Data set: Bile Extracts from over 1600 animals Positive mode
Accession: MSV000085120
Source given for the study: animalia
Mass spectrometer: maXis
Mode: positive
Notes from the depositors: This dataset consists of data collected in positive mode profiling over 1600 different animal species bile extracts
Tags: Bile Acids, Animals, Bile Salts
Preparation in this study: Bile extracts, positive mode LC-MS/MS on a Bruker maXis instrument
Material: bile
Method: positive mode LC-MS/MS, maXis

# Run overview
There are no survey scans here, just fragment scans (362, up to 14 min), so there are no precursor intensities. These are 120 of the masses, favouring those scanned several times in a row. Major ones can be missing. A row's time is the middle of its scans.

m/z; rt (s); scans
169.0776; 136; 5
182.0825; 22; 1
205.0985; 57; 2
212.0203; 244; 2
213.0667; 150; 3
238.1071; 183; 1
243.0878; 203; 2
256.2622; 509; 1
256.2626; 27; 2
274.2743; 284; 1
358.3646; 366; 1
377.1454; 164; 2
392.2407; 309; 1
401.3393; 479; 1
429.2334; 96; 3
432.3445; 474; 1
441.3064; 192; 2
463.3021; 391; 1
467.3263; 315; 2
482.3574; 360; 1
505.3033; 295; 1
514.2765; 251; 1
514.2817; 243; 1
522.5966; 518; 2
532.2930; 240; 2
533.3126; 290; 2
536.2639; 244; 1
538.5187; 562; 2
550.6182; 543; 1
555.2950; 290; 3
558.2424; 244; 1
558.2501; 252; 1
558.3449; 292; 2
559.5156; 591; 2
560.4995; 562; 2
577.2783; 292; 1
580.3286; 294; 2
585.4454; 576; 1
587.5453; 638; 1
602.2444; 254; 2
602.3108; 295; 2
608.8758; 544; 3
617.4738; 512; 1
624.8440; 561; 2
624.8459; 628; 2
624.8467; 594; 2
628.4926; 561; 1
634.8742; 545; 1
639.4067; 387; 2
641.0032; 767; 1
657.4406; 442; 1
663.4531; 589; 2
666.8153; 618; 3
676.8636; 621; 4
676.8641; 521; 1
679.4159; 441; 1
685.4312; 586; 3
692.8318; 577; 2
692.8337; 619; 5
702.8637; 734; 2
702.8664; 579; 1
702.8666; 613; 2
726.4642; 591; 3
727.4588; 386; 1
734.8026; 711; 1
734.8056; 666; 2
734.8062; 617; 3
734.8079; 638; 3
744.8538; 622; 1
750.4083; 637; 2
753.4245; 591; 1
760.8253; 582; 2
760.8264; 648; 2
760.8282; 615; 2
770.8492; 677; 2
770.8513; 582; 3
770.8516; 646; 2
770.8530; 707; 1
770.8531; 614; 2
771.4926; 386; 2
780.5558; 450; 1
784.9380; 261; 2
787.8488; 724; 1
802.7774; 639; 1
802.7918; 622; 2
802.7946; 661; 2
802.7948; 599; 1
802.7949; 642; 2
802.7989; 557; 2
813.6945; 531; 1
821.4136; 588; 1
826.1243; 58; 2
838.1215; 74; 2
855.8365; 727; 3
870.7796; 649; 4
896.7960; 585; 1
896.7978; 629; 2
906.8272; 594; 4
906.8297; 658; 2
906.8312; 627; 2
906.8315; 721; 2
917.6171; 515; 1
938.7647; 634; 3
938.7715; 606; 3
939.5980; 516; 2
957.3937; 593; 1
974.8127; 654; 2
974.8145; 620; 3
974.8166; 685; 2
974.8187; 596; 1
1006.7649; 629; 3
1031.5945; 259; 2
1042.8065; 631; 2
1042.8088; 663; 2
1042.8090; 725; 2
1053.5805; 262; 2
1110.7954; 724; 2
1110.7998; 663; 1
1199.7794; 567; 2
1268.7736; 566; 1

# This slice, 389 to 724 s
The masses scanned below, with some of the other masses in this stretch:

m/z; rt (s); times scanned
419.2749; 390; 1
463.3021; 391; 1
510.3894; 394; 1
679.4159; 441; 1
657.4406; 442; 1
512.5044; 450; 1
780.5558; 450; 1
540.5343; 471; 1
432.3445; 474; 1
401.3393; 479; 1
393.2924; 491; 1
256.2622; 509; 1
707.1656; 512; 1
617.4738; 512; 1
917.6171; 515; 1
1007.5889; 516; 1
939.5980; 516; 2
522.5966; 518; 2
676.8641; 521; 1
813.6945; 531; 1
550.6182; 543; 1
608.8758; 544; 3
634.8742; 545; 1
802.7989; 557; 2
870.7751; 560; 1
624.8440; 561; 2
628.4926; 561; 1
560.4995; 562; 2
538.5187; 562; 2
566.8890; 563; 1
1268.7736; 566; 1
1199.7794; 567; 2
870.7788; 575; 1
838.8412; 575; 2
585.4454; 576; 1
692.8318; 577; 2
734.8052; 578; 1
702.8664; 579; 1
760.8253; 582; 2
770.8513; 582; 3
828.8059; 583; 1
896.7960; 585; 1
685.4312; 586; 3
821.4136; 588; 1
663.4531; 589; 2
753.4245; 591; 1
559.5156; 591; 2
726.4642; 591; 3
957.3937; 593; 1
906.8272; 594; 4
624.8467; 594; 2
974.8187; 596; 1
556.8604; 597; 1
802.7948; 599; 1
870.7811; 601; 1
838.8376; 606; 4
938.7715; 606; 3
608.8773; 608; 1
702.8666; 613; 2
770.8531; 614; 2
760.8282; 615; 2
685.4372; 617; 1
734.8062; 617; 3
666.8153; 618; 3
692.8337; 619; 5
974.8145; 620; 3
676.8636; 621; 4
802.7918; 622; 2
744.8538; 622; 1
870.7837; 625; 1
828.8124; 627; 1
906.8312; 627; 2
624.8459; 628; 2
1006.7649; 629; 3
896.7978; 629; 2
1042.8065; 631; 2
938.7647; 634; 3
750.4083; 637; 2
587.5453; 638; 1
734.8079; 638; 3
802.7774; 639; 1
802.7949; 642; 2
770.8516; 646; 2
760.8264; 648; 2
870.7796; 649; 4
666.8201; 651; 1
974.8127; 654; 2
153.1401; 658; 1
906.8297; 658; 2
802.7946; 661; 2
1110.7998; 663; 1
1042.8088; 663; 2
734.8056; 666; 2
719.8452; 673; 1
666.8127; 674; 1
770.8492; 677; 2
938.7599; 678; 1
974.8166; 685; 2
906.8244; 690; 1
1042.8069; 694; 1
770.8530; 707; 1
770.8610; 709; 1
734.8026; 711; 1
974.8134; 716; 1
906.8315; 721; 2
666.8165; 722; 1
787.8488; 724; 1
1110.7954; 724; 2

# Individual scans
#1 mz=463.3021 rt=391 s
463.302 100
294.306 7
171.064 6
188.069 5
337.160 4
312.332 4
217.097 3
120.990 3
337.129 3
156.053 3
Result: C25H44NaO6+; most likely C25H44O6 as [M+Na]+. No structure assigned. Another ion of the same compound would help confirm this. Confidence 0.89.

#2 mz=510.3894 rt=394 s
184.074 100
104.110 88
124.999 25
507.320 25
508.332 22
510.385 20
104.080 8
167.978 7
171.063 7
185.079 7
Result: The ion is C26H57NO6P+. This scan alone may not settle the call.

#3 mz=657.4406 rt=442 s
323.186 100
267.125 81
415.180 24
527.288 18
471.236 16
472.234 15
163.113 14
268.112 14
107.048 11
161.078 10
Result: [M+H]+ of C39H60O8; best candidate, uncertain: CC(C)(C)c1cc(CCC(=O)OCC(CO)(CO)COC(=O)CCc2cc(C(C)(C)C)c(O)c(C(C)(C)C)c2)cc(C(C)(C)C)c1O. Confidence 0.60. Likely class: Benzene and substituted derivatives.
Structure candidates for C39H60O8 [M+H]+, most likely first: CC(C)(C)c1cc(CCC(=O)OCC(CO)(CO)COC(=O)CCc2cc(C(C)(C)C)c(O)c(C(C)(C)C)c2)cc(C(C)(C)C)c1O (0.60); CC(C)(C)c1cc(CCC(=O)OCC(C)(COC(=O)CCc2cc(C(C)(C)C)c(O)c(C(C)(C)C)c2)C(O)O)cc(C(C)(C)C)c1O (0.07); something else (0.33)

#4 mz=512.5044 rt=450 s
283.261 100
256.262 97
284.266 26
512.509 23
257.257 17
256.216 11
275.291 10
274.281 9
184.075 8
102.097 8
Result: The ion is C32H66NO3+. This scan alone may not settle the call. Confidence 0.96.

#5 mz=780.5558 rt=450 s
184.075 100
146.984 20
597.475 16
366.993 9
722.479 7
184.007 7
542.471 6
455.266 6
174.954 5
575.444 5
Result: C44H79NO8P+; most likely C44H78NO8P as [M+H]+. No structure assigned. Confidence 0.81.

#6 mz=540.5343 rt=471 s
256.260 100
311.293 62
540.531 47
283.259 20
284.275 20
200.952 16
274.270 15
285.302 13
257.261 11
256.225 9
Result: Ion formula probably C34H70NO3+. This scan alone may not settle the call. Some main peaks are unassigned, so the spectrum may be mixed.

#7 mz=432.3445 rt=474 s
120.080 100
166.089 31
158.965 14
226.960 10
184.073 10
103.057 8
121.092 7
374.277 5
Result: C27H46NO3+; most likely C27H45NO3 as [M+H]+. No structure assigned. This scan alone may not settle the call. Confidence 0.81.

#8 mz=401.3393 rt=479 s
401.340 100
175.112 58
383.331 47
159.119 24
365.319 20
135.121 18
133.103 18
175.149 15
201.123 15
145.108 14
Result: The ion is C27H45O2+.

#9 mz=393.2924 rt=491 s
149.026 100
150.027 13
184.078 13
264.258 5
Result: Ion formula probably C22H42NaO4+. This scan alone may not settle the call. Some main peaks are unassigned, so the spectrum may be mixed.

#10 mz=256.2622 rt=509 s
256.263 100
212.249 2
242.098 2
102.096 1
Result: Ion formula probably C16H34NO+.

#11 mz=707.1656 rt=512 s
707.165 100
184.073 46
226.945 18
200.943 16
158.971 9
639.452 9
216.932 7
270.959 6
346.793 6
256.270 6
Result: Likely siloxane background ion. This scan alone may not settle the call. Confidence 0.93.

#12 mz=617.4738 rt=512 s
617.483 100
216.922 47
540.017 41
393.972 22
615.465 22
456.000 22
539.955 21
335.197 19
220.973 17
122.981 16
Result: Ion formula probably C38H65O6+. This scan alone may not settle the call. Some main peaks are unassigned, so the spectrum may be mixed.

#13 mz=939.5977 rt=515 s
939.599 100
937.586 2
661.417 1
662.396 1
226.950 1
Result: Ion formula probably C51H88O13P+. This scan alone may not settle the call.

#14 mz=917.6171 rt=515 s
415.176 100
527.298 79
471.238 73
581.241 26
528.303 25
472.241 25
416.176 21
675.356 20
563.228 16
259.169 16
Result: [M+H]+ of C56H84O10; best candidate, uncertain: CC(C)(C)c1cc(CCC(=O)OCC(CO)(COC(=O)CCc2cc(C(C)(C)C)c(O)c(C(C)(C)C)c2)COC(=O)CCc2cc(C(C)(C)C)c(O)c(C(C)(C)C)c2)cc(C(C)(C)C)c1O. This scan alone may not settle the call. Confidence 0.68.
Structure candidates for C56H84O10 [M+H]+, most likely first: CC(C)(C)c1cc(CCC(=O)OCC(CO)(COC(=O)CCc2cc(C(C)(C)C)c(O)c(C(C)(C)C)c2)COC(=O)CCc2cc(C(C)(C)C)c(O)c(C(C)(C)C)c2)cc(C(C)(C)C)c1O (0.68); something else (0.32)

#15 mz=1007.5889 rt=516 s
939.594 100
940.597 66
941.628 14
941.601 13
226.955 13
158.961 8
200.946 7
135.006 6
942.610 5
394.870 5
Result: Ion formula probably C52H89NaO15P+. Another ion of the same compound would help confirm this. Confidence 0.51.

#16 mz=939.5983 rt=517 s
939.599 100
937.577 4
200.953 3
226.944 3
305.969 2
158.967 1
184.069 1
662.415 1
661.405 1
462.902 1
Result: Elutes with scan 14, and together they fit one molecule, C56H84O10, as [M+H]+ there and [M+Na]+ here. From this scan alone: Ion formula probably C51H88O13P+. This scan alone may not settle the call.

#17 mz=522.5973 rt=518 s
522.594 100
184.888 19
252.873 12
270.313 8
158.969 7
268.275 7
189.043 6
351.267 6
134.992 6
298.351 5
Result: Ion formula probably C36H76N+. This scan alone may not settle the call.

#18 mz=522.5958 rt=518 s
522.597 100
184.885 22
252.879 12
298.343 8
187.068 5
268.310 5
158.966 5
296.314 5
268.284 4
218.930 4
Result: Ion formula probably C36H76N+. This scan alone may not settle the call.

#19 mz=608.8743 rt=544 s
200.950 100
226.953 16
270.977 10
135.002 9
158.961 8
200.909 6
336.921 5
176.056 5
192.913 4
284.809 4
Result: Likely inorganic or metal-containing ion. Confidence 0.80.

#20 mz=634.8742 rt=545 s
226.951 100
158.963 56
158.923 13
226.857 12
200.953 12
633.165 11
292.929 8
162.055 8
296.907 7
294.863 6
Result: Likely salt cluster ion. This scan alone may not settle the call. Confidence 0.78.

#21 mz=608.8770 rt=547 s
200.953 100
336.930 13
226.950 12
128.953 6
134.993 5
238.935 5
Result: Likely inorganic or metal-containing ion. Confidence 0.80.

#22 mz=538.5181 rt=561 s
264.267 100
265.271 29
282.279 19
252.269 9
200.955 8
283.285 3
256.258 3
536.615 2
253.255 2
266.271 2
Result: Fragments are those of a ceramide. Mass fits Cer 18:1;O2/16:0, C34H67NO3, as [M+H]+.

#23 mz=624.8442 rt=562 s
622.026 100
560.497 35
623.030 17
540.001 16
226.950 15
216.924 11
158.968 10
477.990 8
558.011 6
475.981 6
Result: Likely inorganic or metal-containing ion. This scan alone may not settle the call. Confidence 0.78.

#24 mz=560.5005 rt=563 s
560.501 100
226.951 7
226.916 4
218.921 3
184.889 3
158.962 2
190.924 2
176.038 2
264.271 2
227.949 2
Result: Appears at about the same time as scan 22, and together they fit one molecule, C34H67NO3, as [M+H]+ there and [M+Na]+ here. Without that clue: Likely inorganic or metal-containing ion. This scan alone may not settle the call. Confidence 0.78.

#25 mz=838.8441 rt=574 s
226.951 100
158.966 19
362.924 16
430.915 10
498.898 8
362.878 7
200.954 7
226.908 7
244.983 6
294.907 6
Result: Likely salt cluster ion. Confidence 0.89.

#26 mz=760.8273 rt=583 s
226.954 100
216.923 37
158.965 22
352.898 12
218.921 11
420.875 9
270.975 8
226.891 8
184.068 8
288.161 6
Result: Probably not a sample metabolite as such: salt cluster ion, C10H10O20ClNa12+. Confidence 0.61.

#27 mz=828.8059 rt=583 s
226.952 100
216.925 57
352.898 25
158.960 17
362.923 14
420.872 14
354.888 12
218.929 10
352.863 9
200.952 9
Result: Probably not a sample metabolite as such: salt cluster ion, C11H11O22ClNa13+. This scan alone may not settle the call. Confidence 0.80.

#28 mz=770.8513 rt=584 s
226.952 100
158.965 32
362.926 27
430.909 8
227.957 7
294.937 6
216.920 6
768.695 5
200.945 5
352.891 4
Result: Likely salt cluster ion. This scan alone may not settle the call. Confidence 0.88.

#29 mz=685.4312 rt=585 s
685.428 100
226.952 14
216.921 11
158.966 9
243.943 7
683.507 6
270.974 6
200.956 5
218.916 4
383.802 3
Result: The ion is C42H63NaO4P+. Another ion of the same compound would help confirm this.

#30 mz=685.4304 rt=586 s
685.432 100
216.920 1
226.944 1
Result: The ion is C42H63NaO4P+. Another ion of the same compound would help confirm this.

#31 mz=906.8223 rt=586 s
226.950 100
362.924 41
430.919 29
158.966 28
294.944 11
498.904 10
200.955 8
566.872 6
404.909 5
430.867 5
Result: Likely salt cluster ion. Confidence 0.90.

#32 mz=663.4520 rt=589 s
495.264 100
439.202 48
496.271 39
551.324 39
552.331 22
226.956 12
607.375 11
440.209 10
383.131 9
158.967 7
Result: [M+H]+ of C42H63O4P, probably Tris(2,4-di-tert-butylphenyl)phosphate, CC(C)(C)c1ccc(OP(=O)(Oc2ccc(C(C)(C)C)cc2C(C)(C)C)Oc2ccc(C(C)(C)C)cc2C(C)(C)C)c(C(C)(C)C)c1. Confidence 0.81. Likely class: Organic phosphoric acids and derivatives.
Structure candidates for C42H63O4P [M+H]+, most likely first: Tris(2,4-di-tert-butylphenyl)phosphate, CC(C)(C)c1ccc(OP(=O)(Oc2ccc(C(C)(C)C)cc2C(C)(C)C)Oc2ccc(C(C)(C)C)cc2C(C)(C)C)c(C(C)(C)C)c1 (0.81); something else (0.19)

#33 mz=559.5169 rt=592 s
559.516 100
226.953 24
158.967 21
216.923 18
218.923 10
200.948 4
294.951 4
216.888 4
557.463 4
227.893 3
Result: Likely inorganic or metal-containing ion. Confidence 0.80.

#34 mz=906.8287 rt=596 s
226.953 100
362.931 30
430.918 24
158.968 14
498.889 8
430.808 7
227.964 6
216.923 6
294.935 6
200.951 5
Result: Likely salt cluster ion. This scan alone may not settle the call. Confidence 0.88.

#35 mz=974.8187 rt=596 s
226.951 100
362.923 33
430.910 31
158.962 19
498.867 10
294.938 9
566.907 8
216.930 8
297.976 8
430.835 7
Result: Ion formula probably C63H108NO6+. This scan alone may not settle the call. Some main peaks are unassigned, so the spectrum may be mixed.

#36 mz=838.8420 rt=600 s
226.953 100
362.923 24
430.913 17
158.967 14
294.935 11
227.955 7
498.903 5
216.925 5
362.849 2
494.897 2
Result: Likely salt cluster ion. Confidence 0.89.

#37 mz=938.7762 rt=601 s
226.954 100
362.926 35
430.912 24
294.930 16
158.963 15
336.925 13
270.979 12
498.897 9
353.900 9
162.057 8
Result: Ion formula probably C57H105NNaO7+. Another ion of the same compound would help confirm this. Some main peaks are unassigned, so the spectrum may be mixed.

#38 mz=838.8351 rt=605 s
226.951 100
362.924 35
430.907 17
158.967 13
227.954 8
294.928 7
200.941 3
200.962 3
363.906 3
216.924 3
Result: Likely salt cluster ion. Confidence 0.89.

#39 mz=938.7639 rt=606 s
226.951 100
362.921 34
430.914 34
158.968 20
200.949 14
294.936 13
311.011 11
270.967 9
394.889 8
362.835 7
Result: Probably not a sample metabolite as such: salt cluster ion, C10H17O27P2Na10K2+. This scan alone may not settle the call. Confidence 0.68.

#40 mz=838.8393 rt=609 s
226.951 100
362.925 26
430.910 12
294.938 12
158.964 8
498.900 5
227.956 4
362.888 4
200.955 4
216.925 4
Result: Likely salt cluster ion. Confidence 0.89.

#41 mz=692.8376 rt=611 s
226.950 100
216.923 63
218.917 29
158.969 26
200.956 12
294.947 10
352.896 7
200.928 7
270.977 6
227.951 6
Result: Likely inorganic or metal-containing ion. Confidence 0.80.

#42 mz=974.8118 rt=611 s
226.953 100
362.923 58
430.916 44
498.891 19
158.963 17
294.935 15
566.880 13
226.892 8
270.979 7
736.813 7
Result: Likely salt cluster ion. Confidence 0.65.

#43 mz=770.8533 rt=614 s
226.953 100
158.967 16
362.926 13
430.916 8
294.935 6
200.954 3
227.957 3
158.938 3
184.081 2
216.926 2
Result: Likely salt cluster ion. This scan alone may not settle the call. Confidence 0.88.

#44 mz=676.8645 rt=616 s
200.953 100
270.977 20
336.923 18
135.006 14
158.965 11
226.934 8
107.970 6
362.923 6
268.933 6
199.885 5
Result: Likely inorganic or metal-containing ion. Confidence 0.80.

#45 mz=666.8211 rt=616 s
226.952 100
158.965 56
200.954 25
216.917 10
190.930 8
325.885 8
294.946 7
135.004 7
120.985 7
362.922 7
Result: Likely inorganic or metal-containing ion. Confidence 0.80.

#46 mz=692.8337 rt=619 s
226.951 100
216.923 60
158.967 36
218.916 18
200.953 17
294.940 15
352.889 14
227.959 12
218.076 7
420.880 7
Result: Likely inorganic or metal-containing ion. Confidence 0.80.

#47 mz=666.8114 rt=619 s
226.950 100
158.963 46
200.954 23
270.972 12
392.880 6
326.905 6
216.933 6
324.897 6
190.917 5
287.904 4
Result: Likely inorganic or metal-containing ion. Confidence 0.80.

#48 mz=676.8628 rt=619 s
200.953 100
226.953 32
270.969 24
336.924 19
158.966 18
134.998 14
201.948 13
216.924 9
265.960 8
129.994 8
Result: Likely inorganic or metal-containing ion. Confidence 0.80.

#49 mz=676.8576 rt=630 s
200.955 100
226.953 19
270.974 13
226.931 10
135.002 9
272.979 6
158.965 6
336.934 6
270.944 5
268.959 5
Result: Likely inorganic or metal-containing ion. Confidence 0.80.

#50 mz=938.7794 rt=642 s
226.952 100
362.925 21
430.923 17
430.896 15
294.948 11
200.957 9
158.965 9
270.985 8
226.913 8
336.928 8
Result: Ion formula probably C57H105NNaO7+. Another ion of the same compound would help confirm this. Some main peaks are unassigned, so the spectrum may be mixed.

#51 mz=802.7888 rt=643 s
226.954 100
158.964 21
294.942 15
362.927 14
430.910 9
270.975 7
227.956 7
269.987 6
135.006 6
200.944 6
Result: Probably not a sample metabolite as such: salt cluster ion, C9H13O20Cl2Na11K+. Confidence 0.68.

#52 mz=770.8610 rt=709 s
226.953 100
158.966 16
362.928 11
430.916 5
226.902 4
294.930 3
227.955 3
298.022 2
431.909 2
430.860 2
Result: Probably not a sample metabolite as such: salt cluster ion, C11H7O18F6Na10+. Confidence 0.90.

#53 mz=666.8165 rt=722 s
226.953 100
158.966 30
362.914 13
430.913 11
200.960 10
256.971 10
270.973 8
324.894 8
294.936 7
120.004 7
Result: Likely inorganic or metal-containing ion. This scan alone may not settle the call. Confidence 0.78.

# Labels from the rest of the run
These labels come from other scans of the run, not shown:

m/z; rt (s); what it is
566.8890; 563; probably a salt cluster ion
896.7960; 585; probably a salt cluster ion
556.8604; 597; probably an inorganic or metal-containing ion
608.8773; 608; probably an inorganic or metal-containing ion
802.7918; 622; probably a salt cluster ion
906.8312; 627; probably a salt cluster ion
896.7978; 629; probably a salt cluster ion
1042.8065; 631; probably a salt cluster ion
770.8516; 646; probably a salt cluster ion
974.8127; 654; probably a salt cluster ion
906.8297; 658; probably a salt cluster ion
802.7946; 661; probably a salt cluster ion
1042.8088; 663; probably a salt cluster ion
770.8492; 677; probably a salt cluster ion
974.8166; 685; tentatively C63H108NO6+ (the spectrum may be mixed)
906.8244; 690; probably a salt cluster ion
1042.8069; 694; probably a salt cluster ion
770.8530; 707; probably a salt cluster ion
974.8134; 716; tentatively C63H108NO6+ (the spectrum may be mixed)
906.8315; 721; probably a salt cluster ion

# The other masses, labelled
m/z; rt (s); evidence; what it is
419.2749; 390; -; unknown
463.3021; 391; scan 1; probably C25H44O6 [M+Na]+
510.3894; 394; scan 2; probably C26H57NO6P+
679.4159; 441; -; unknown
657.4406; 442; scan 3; tentatively CC(C)(C)c1cc(CCC(=O)OCC(CO)(CO)COC(=O)CCc2cc(C(C)(C)C)c(O)c(C(C)(C)C)c2)cc(C(C)(C)C)c1O, C39H60O8 [M+H]+, usually a lab contaminant
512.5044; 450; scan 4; probably C32H66NO3+
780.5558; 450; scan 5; probably C44H78NO8P [M+H]+
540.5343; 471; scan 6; tentatively C34H70NO3+ (the spectrum may be mixed)
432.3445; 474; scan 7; probably C27H45NO3 [M+H]+
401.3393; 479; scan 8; probably C27H45O2+
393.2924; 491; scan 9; tentatively C22H42NaO4+ (the spectrum may be mixed)
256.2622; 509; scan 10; tentatively C16H34NO+
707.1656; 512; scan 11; probably a siloxane background ion
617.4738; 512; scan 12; tentatively C38H65O6+ (the spectrum may be mixed)
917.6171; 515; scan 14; tentatively CC(C)(C)c1cc(CCC(=O)OCC(CO)(COC(=O)CCc2cc(C(C)(C)C)c(O)c(C(C)(C)C)c2)COC(=O)CCc2cc(C(C)(C)C)c(O)c(C(C)(C)C)c2)cc(C(C)(C)C)c1O, C56H84O10 [M+H]+, usually a lab contaminant
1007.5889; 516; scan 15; tentatively C52H89NaO15P+
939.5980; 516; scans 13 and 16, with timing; tentatively C51H88O13P+, though it may just be [M+Na]+ of the molecule that gives 917.6171 (C56H84O10), usually a lab contaminant
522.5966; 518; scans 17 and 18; tentatively C36H76N+
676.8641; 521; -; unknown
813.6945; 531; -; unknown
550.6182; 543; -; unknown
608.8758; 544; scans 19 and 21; probably an inorganic or metal-containing ion
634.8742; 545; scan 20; probably a salt cluster ion
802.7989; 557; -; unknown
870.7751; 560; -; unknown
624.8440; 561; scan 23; probably an inorganic or metal-containing ion
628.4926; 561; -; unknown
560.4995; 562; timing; probably [M+Na]+ of the molecule that gives 538.5187 (Cer 18:1;O2/16:0)
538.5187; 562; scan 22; Cer 18:1;O2/16:0, C34H67NO3 [M+H]+
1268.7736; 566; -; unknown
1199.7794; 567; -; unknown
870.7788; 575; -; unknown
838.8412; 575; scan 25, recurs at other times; probably a salt cluster ion (perhaps background, or a peak's tail)
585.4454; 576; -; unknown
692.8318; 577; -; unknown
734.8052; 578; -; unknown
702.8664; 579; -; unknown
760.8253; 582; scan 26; probably a salt cluster ion
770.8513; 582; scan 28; probably a salt cluster ion
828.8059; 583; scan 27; probably a salt cluster ion
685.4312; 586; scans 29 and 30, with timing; probably [M+Na]+ of the molecule that gives 663.4531 (likely Tris(2,4-di-tert-butylphenyl)phosphate), usually a lab contaminant
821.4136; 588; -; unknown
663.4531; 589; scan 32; likely Tris(2,4-di-tert-butylphenyl)phosphate, C42H63O4P [M+H]+, usually a lab contaminant
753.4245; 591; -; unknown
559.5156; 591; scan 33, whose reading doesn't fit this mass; unknown
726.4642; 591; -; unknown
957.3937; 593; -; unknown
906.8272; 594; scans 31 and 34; probably a salt cluster ion
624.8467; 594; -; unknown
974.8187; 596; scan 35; tentatively C63H108NO6+ (the spectrum may be mixed)
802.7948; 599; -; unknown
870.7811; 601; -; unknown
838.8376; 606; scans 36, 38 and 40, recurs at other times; probably a salt cluster ion (perhaps background, or a peak's tail)
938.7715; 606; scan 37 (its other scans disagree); tentatively C57H105NNaO7+ (the spectrum may be mixed)
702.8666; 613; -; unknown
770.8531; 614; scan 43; probably a salt cluster ion
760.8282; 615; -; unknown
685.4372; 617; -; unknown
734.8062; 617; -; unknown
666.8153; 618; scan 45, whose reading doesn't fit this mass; unknown
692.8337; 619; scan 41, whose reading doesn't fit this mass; unknown
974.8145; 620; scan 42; probably a salt cluster ion
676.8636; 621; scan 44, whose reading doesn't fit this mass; unknown
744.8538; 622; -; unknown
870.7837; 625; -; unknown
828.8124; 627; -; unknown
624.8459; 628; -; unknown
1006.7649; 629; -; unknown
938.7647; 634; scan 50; tentatively C57H105NNaO7+ (the spectrum may be mixed)
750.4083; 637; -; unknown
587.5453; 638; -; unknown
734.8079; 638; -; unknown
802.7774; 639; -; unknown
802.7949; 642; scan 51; probably a salt cluster ion
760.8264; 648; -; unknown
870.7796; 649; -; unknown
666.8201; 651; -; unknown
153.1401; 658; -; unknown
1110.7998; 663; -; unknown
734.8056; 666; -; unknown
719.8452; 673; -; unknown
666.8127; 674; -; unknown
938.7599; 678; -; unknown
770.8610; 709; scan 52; probably a salt cluster ion
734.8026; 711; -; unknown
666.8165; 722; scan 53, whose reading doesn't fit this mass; unknown
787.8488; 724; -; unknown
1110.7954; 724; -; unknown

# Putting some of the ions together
- At 562 s, 2 masses probably come from one molecule, Cer 18:1;O2/16:0 (C34H67NO3): 538.5187 [M+H]+ and 560.4995 [M+Na]+.
- At 589 s, 2 masses probably come from one molecule, likely Tris(2,4-di-tert-butylphenyl)phosphate (C42H63O4P), usually a lab contaminant: 663.4531 [M+H]+ and 685.4312 [M+Na]+.